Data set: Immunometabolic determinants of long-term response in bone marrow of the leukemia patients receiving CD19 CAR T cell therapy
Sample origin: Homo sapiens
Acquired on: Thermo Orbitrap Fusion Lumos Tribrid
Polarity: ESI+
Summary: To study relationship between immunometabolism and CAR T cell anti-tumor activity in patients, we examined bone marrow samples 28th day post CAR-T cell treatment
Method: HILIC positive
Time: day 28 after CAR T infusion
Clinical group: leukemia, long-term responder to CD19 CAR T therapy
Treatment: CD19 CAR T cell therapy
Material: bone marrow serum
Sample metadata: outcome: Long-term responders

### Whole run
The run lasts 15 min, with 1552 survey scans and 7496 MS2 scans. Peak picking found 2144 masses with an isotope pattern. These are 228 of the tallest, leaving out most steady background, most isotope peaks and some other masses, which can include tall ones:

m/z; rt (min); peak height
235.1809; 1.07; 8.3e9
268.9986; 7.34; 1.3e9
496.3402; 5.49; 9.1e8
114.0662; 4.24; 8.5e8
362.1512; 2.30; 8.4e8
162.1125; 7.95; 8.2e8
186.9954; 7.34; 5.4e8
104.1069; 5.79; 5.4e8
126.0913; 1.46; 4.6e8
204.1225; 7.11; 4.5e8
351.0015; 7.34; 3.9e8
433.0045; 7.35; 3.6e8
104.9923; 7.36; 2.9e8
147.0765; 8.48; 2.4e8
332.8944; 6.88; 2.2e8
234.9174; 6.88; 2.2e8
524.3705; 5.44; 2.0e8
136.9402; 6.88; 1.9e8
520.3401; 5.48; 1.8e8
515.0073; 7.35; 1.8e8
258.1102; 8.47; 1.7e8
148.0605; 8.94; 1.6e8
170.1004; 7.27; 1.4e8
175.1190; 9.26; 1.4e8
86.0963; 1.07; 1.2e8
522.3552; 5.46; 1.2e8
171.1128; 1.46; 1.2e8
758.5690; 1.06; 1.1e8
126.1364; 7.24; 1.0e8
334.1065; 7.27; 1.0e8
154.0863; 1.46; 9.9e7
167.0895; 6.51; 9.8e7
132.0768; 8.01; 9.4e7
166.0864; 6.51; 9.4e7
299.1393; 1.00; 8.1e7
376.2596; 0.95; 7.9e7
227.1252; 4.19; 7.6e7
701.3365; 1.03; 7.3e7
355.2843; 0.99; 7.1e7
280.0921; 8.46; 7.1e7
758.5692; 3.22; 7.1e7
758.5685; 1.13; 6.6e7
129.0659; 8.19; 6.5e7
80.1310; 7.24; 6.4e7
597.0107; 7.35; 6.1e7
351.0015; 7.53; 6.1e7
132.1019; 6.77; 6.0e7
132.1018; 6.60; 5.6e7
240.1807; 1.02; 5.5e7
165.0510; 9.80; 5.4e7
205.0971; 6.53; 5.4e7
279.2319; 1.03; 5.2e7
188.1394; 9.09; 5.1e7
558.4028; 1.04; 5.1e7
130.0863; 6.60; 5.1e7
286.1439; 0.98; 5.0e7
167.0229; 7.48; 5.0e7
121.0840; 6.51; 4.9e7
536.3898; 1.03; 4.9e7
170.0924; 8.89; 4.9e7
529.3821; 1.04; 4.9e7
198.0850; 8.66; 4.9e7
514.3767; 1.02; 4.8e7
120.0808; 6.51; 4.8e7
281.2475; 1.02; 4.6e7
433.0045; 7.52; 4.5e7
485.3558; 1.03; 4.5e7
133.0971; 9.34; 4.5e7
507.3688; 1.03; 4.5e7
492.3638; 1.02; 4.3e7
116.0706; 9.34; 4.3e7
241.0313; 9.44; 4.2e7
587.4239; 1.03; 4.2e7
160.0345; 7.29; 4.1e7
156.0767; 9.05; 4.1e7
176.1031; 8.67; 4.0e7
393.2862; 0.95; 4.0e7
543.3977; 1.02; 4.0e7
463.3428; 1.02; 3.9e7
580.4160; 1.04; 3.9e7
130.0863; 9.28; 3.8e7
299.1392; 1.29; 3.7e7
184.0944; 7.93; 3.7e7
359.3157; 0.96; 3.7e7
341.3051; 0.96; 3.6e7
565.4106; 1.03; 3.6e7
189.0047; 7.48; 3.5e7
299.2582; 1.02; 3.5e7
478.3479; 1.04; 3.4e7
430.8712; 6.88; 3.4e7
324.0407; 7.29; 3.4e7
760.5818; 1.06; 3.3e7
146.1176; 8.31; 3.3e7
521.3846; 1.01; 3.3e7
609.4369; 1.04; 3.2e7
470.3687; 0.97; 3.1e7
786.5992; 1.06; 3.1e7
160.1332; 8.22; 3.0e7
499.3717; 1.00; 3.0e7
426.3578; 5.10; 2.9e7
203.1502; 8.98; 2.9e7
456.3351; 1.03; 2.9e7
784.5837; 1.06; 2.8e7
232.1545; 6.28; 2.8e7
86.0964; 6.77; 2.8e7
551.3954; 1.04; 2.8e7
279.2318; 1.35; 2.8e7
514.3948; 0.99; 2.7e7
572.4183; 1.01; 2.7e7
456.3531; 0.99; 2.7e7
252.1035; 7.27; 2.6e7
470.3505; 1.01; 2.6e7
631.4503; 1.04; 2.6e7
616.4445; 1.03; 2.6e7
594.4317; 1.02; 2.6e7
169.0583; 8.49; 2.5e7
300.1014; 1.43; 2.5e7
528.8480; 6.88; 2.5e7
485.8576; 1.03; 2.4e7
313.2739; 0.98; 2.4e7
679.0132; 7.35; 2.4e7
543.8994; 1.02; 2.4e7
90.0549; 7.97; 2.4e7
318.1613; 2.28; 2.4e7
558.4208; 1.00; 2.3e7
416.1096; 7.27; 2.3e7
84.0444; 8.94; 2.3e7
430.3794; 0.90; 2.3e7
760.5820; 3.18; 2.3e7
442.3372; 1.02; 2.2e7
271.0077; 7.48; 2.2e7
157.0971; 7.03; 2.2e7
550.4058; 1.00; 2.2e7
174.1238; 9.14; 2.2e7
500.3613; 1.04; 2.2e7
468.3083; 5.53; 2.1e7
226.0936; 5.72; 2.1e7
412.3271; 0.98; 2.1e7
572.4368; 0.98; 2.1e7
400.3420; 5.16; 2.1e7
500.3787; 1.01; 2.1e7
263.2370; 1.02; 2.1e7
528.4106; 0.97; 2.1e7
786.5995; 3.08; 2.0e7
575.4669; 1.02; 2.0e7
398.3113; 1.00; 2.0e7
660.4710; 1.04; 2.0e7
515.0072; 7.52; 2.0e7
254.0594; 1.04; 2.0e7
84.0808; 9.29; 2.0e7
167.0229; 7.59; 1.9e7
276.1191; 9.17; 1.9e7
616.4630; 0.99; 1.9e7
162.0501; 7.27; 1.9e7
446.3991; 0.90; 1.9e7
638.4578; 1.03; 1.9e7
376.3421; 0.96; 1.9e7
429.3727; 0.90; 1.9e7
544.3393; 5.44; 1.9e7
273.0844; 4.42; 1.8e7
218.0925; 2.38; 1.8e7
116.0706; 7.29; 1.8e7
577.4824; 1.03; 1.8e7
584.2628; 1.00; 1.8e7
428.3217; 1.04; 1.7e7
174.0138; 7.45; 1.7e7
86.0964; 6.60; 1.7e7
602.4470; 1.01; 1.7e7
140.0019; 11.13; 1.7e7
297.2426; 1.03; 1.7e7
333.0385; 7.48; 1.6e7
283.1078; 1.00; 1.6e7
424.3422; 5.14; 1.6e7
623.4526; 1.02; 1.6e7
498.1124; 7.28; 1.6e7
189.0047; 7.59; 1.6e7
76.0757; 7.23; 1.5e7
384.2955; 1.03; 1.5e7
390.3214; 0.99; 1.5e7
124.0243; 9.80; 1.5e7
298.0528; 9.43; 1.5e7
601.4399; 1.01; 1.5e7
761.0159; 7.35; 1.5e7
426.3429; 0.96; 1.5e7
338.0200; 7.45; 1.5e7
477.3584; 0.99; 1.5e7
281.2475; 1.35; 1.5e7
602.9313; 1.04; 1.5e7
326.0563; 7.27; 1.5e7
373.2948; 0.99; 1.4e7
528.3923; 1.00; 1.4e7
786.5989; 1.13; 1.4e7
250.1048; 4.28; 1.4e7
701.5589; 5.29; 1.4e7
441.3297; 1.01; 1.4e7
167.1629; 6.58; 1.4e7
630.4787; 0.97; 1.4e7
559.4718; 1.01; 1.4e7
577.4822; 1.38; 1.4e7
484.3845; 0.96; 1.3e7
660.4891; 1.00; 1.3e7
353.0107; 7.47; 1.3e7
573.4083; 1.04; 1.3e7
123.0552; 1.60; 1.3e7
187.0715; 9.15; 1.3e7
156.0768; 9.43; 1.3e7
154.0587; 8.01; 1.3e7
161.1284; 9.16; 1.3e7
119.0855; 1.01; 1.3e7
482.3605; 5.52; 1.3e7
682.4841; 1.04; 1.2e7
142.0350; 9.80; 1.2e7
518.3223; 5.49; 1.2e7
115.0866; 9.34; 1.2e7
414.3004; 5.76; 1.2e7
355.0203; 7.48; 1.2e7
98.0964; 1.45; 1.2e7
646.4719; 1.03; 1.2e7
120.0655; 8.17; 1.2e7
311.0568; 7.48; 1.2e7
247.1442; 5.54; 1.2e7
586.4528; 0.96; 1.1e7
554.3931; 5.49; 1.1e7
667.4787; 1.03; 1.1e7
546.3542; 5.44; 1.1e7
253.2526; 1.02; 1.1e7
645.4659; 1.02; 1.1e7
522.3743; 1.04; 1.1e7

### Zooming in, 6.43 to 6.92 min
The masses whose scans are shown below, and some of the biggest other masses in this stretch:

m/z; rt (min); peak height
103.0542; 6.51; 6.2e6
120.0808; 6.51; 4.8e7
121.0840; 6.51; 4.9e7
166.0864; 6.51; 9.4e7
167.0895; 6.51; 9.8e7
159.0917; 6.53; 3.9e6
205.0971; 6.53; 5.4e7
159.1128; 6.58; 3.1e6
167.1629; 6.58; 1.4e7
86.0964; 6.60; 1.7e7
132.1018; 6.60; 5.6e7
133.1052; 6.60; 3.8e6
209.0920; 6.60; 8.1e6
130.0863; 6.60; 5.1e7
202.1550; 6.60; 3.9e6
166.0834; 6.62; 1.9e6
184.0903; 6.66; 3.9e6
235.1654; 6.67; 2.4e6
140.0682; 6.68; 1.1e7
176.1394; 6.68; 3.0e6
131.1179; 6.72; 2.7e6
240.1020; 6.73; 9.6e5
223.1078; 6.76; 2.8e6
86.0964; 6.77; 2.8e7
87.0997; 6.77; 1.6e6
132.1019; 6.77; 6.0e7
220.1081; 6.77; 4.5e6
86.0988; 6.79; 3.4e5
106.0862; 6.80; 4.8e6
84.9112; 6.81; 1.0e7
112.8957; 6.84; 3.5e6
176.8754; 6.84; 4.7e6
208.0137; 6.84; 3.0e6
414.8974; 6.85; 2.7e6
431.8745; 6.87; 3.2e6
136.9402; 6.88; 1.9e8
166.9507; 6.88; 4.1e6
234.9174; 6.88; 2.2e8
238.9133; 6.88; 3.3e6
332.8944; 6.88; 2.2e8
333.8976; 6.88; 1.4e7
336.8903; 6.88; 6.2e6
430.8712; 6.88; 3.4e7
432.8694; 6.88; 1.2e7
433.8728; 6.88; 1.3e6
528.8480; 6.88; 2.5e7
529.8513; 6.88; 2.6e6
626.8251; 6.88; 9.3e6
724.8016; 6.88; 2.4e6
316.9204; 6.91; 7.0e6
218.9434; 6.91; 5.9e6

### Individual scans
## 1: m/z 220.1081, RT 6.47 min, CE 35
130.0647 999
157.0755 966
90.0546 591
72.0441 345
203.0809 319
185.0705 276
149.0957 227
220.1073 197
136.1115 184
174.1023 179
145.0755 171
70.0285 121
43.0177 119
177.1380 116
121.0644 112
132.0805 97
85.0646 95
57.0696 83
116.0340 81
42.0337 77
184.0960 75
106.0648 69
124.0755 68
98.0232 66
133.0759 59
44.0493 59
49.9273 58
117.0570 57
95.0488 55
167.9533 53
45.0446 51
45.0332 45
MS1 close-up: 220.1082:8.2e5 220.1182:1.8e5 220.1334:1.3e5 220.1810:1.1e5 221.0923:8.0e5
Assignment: C11H14N3O2+; most likely C11H13N3O2 as [M+H]+. No structure assigned.
Peaks: 220.1073 = C11H14N3O2+ (precursor); 203.0809 = C11H11N2O2+; 185.0705 = C11H9N2O+; 174.1023 = C10H12N3+; 157.0755 = C10H9N2+; 149.0957 = C10H13O+; 145.0755 = C9H9N2+; 136.1115 = C9H14N+; 133.0759 = C8H9N2+; 132.0805 = C9H10N+; 130.0647 = C9H8N+; 124.0755 = C7H10NO+; 121.0644 = C8H9O+; 106.0648 = C7H8N+; 98.0232 = C4H4NO2+; 95.0488 = C6H7O+; 90.0546 = C3H8NO2+; 85.0646 = C5H9O+; 72.0441 = C3H6NO+; 70.0285 = C3H4NO+; 57.0696 = C4H9+; 45.0332 = C2H5O+; 44.0493 = C2H6N+; 43.0177 = C2H3O+; 42.0337 = C2H4N+

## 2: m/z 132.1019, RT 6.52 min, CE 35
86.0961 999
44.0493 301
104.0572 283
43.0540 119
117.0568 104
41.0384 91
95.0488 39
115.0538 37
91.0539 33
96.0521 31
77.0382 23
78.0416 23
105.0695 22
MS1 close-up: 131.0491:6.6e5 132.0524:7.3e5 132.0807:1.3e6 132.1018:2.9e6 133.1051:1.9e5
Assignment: C6H14NO2+; most likely C6H13NO2 as [M+H]+. No structure assigned. Likely class: Carboxylic acids and derivatives.
Structure candidates for C6H13NO2 [M+H]+, most likely first: Leucine, CC(C)CC(N)C(=O)O, p=0.42; Isoleucine, CCC(C)C(N)C(=O)O, p=0.09; other, p=0.49
Peaks: 86.0961 = C5H12N+; 44.0493 = C2H6N+; 43.0540 = C3H7+; 41.0384 = C3H5+

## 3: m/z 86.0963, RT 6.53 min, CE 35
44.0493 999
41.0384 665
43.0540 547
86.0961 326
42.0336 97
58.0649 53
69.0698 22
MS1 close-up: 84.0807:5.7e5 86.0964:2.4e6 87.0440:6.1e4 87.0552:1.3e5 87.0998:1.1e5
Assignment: Ion formula C5H12N+; adduct and structure open. May be an in-source fragment.
Peaks: 86.0961 = C5H12N+ (precursor); 58.0649 = C3H8N+; 44.0493 = C2H6N+; 43.0540 = C3H7+; 42.0336 = C2H4N+; 41.0384 = C3H5+

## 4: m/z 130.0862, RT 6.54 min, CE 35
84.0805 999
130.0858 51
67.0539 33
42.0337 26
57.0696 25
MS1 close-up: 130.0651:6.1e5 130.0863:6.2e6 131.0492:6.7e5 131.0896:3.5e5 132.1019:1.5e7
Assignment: C6H12NO2+; most likely C6H11NO2 as [M+H]+. No structure assigned. Likely class: Carboxylic acids and derivatives.
Structure candidates for C6H11NO2 [M+H]+, most likely first: Pipecolic acid, O=C(O)C1CCCCN1, p=0.18; cycloleucine, NC1(C(=O)O)CCCC1, p=0.04; N-Methyl-L-proline, CN1CCCC1C(=O)O, p=0.04; other, p=0.74
Peaks: 130.0858 = C6H12NO2+ (precursor); 84.0805 = C5H10N+

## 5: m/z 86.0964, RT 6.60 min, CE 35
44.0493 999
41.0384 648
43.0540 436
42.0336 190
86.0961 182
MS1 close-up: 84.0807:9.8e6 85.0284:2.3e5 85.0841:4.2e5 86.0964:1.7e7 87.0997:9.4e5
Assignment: Ion formula C5H12N+; adduct and structure open.
Peaks: 86.0961 = C5H12N+ (precursor); 44.0493 = C2H6N+; 43.0540 = C3H7+; 42.0336 = C2H4N+; 41.0384 = C3H5+

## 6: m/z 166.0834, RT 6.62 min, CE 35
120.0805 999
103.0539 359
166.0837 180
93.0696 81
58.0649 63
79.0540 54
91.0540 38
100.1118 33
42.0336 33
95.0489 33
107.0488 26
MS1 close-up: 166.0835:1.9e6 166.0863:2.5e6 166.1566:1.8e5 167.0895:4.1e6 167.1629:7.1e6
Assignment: Small ions: 58.0649 C3H8N+. No formula scored well. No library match.

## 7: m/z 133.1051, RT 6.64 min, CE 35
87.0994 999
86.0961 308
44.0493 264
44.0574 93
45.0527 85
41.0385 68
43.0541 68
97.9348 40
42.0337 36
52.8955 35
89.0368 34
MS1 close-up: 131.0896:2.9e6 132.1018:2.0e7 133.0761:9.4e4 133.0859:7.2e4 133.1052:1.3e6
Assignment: Ion formula C6H14NO2+; adduct and structure open. The selected precursor is its M+1 isotope peak.

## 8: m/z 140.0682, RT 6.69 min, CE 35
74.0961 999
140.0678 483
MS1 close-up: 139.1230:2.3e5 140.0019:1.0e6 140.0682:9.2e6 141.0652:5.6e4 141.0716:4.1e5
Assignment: Ion formula C5H11NNaO2+; adduct and structure open. Another ion of the same compound would help confirm this. Much of the strong signal is not assigned to this ion.

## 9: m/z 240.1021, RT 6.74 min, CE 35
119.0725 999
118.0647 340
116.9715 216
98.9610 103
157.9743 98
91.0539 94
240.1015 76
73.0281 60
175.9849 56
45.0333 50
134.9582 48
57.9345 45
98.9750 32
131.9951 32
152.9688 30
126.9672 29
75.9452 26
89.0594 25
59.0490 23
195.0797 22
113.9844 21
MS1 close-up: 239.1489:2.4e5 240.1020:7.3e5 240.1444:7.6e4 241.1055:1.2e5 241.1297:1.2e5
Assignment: Tentative composition C15H14NO2+.
Peaks: 240.1015 = C15H14NO2+ (precursor); 119.0725 = C8H9N+•; 118.0647 = C8H8N+; 91.0539 = C7H7+; 73.0281 = C3H5O2+; 45.0333 = C2H5O+

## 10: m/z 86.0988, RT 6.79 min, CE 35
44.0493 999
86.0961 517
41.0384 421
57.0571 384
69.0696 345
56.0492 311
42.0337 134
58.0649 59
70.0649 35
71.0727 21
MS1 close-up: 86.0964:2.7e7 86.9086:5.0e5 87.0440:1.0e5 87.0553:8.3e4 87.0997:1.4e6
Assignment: No formula scored well. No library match.

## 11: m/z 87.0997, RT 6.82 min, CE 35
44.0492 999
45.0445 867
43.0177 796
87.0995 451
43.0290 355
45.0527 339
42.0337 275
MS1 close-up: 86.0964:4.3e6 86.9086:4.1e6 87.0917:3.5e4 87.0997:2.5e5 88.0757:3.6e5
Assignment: Ion formula C5H12N+; adduct and structure open. The selected precursor is its M+1 isotope peak. The spectrum may be mixed.

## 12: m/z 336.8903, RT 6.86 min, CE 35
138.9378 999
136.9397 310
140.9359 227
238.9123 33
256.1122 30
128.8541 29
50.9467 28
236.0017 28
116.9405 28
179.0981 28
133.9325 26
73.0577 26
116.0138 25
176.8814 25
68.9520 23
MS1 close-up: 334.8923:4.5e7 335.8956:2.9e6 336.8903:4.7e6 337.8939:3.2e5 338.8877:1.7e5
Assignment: Reads as inorganic or metal-containing ion.

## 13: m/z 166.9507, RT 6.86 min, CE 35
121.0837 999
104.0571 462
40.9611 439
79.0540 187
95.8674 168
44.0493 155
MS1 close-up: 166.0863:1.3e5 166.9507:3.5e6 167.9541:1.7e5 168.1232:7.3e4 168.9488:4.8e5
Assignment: No formula scored well. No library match.

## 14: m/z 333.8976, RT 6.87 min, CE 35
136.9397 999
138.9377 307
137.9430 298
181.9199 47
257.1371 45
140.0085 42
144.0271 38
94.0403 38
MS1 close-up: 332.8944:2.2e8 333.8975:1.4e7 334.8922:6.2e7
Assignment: Reads as inorganic or metal-containing ion.

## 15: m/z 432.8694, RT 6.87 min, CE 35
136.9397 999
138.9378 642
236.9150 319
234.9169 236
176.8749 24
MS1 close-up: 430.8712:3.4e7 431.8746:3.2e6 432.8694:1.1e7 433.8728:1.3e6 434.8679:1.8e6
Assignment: Reads as inorganic or metal-containing ion.

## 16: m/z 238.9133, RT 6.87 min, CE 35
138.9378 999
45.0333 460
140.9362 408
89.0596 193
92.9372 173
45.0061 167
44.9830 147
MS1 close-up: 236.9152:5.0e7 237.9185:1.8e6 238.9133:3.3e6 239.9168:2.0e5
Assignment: Reads as inorganic or metal-containing ion.

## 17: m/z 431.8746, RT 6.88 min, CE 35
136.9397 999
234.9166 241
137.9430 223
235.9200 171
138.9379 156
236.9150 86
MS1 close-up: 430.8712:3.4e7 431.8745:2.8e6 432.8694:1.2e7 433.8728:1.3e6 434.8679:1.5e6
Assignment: Reads as inorganic or metal-containing ion.

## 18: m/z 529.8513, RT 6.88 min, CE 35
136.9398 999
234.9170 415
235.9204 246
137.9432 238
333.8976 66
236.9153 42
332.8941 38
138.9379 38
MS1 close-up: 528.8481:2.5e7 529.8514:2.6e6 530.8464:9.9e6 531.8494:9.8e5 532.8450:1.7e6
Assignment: Reads as inorganic or metal-containing ion.

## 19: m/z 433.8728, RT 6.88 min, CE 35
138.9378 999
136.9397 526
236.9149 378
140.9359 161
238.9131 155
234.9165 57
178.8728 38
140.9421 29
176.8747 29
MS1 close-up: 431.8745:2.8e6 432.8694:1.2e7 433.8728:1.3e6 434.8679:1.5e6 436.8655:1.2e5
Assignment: Reads as inorganic or metal-containing ion.

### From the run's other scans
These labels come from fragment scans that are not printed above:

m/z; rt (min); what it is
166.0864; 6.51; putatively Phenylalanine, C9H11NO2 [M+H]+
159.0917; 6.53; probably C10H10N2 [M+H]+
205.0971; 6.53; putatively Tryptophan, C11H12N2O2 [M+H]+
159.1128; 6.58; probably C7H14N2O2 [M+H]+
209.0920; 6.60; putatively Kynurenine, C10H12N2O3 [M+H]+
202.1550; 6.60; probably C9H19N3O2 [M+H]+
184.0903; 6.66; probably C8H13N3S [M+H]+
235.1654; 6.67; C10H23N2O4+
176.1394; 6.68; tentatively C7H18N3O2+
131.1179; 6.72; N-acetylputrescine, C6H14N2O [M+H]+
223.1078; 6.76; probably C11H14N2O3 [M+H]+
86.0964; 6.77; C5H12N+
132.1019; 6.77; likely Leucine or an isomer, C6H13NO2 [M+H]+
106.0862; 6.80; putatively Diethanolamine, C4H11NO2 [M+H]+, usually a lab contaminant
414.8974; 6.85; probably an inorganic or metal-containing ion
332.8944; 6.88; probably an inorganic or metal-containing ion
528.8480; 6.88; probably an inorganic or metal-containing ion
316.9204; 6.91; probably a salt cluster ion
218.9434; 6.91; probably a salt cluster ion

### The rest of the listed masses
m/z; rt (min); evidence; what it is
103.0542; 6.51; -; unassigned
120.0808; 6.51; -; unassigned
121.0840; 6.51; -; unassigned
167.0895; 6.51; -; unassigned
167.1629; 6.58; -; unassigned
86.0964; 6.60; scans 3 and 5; C5H12N+
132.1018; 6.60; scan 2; probably C6H13NO2 [M+H]+
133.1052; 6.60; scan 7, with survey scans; probably an isotope peak of 132.1018
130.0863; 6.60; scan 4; probably C6H11NO2 [M+H]+
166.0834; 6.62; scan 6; unassigned
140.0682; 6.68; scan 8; probably C5H11NNaO2+ (the spectrum may be mixed)
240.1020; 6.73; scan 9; tentatively C15H14NO2+
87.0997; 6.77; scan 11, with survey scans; probably an isotope peak of 86.0964
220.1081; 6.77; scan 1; probably C11H13N3O2 [M+H]+
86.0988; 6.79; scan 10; unassigned
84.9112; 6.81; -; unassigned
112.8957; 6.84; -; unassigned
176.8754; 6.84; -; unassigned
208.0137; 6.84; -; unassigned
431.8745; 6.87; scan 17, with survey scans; probably an isotope peak of 430.8712
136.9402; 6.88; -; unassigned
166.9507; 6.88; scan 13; unassigned
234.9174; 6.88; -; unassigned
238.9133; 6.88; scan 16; probably an inorganic or metal-containing ion
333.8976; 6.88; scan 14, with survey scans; probably an isotope peak of 332.8944
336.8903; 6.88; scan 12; probably an inorganic or metal-containing ion
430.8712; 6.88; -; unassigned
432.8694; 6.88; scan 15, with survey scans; probably an isotope peak of 430.8712
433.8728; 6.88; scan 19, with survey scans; probably an isotope peak of 430.8712
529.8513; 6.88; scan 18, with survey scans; probably an isotope peak of 528.8480
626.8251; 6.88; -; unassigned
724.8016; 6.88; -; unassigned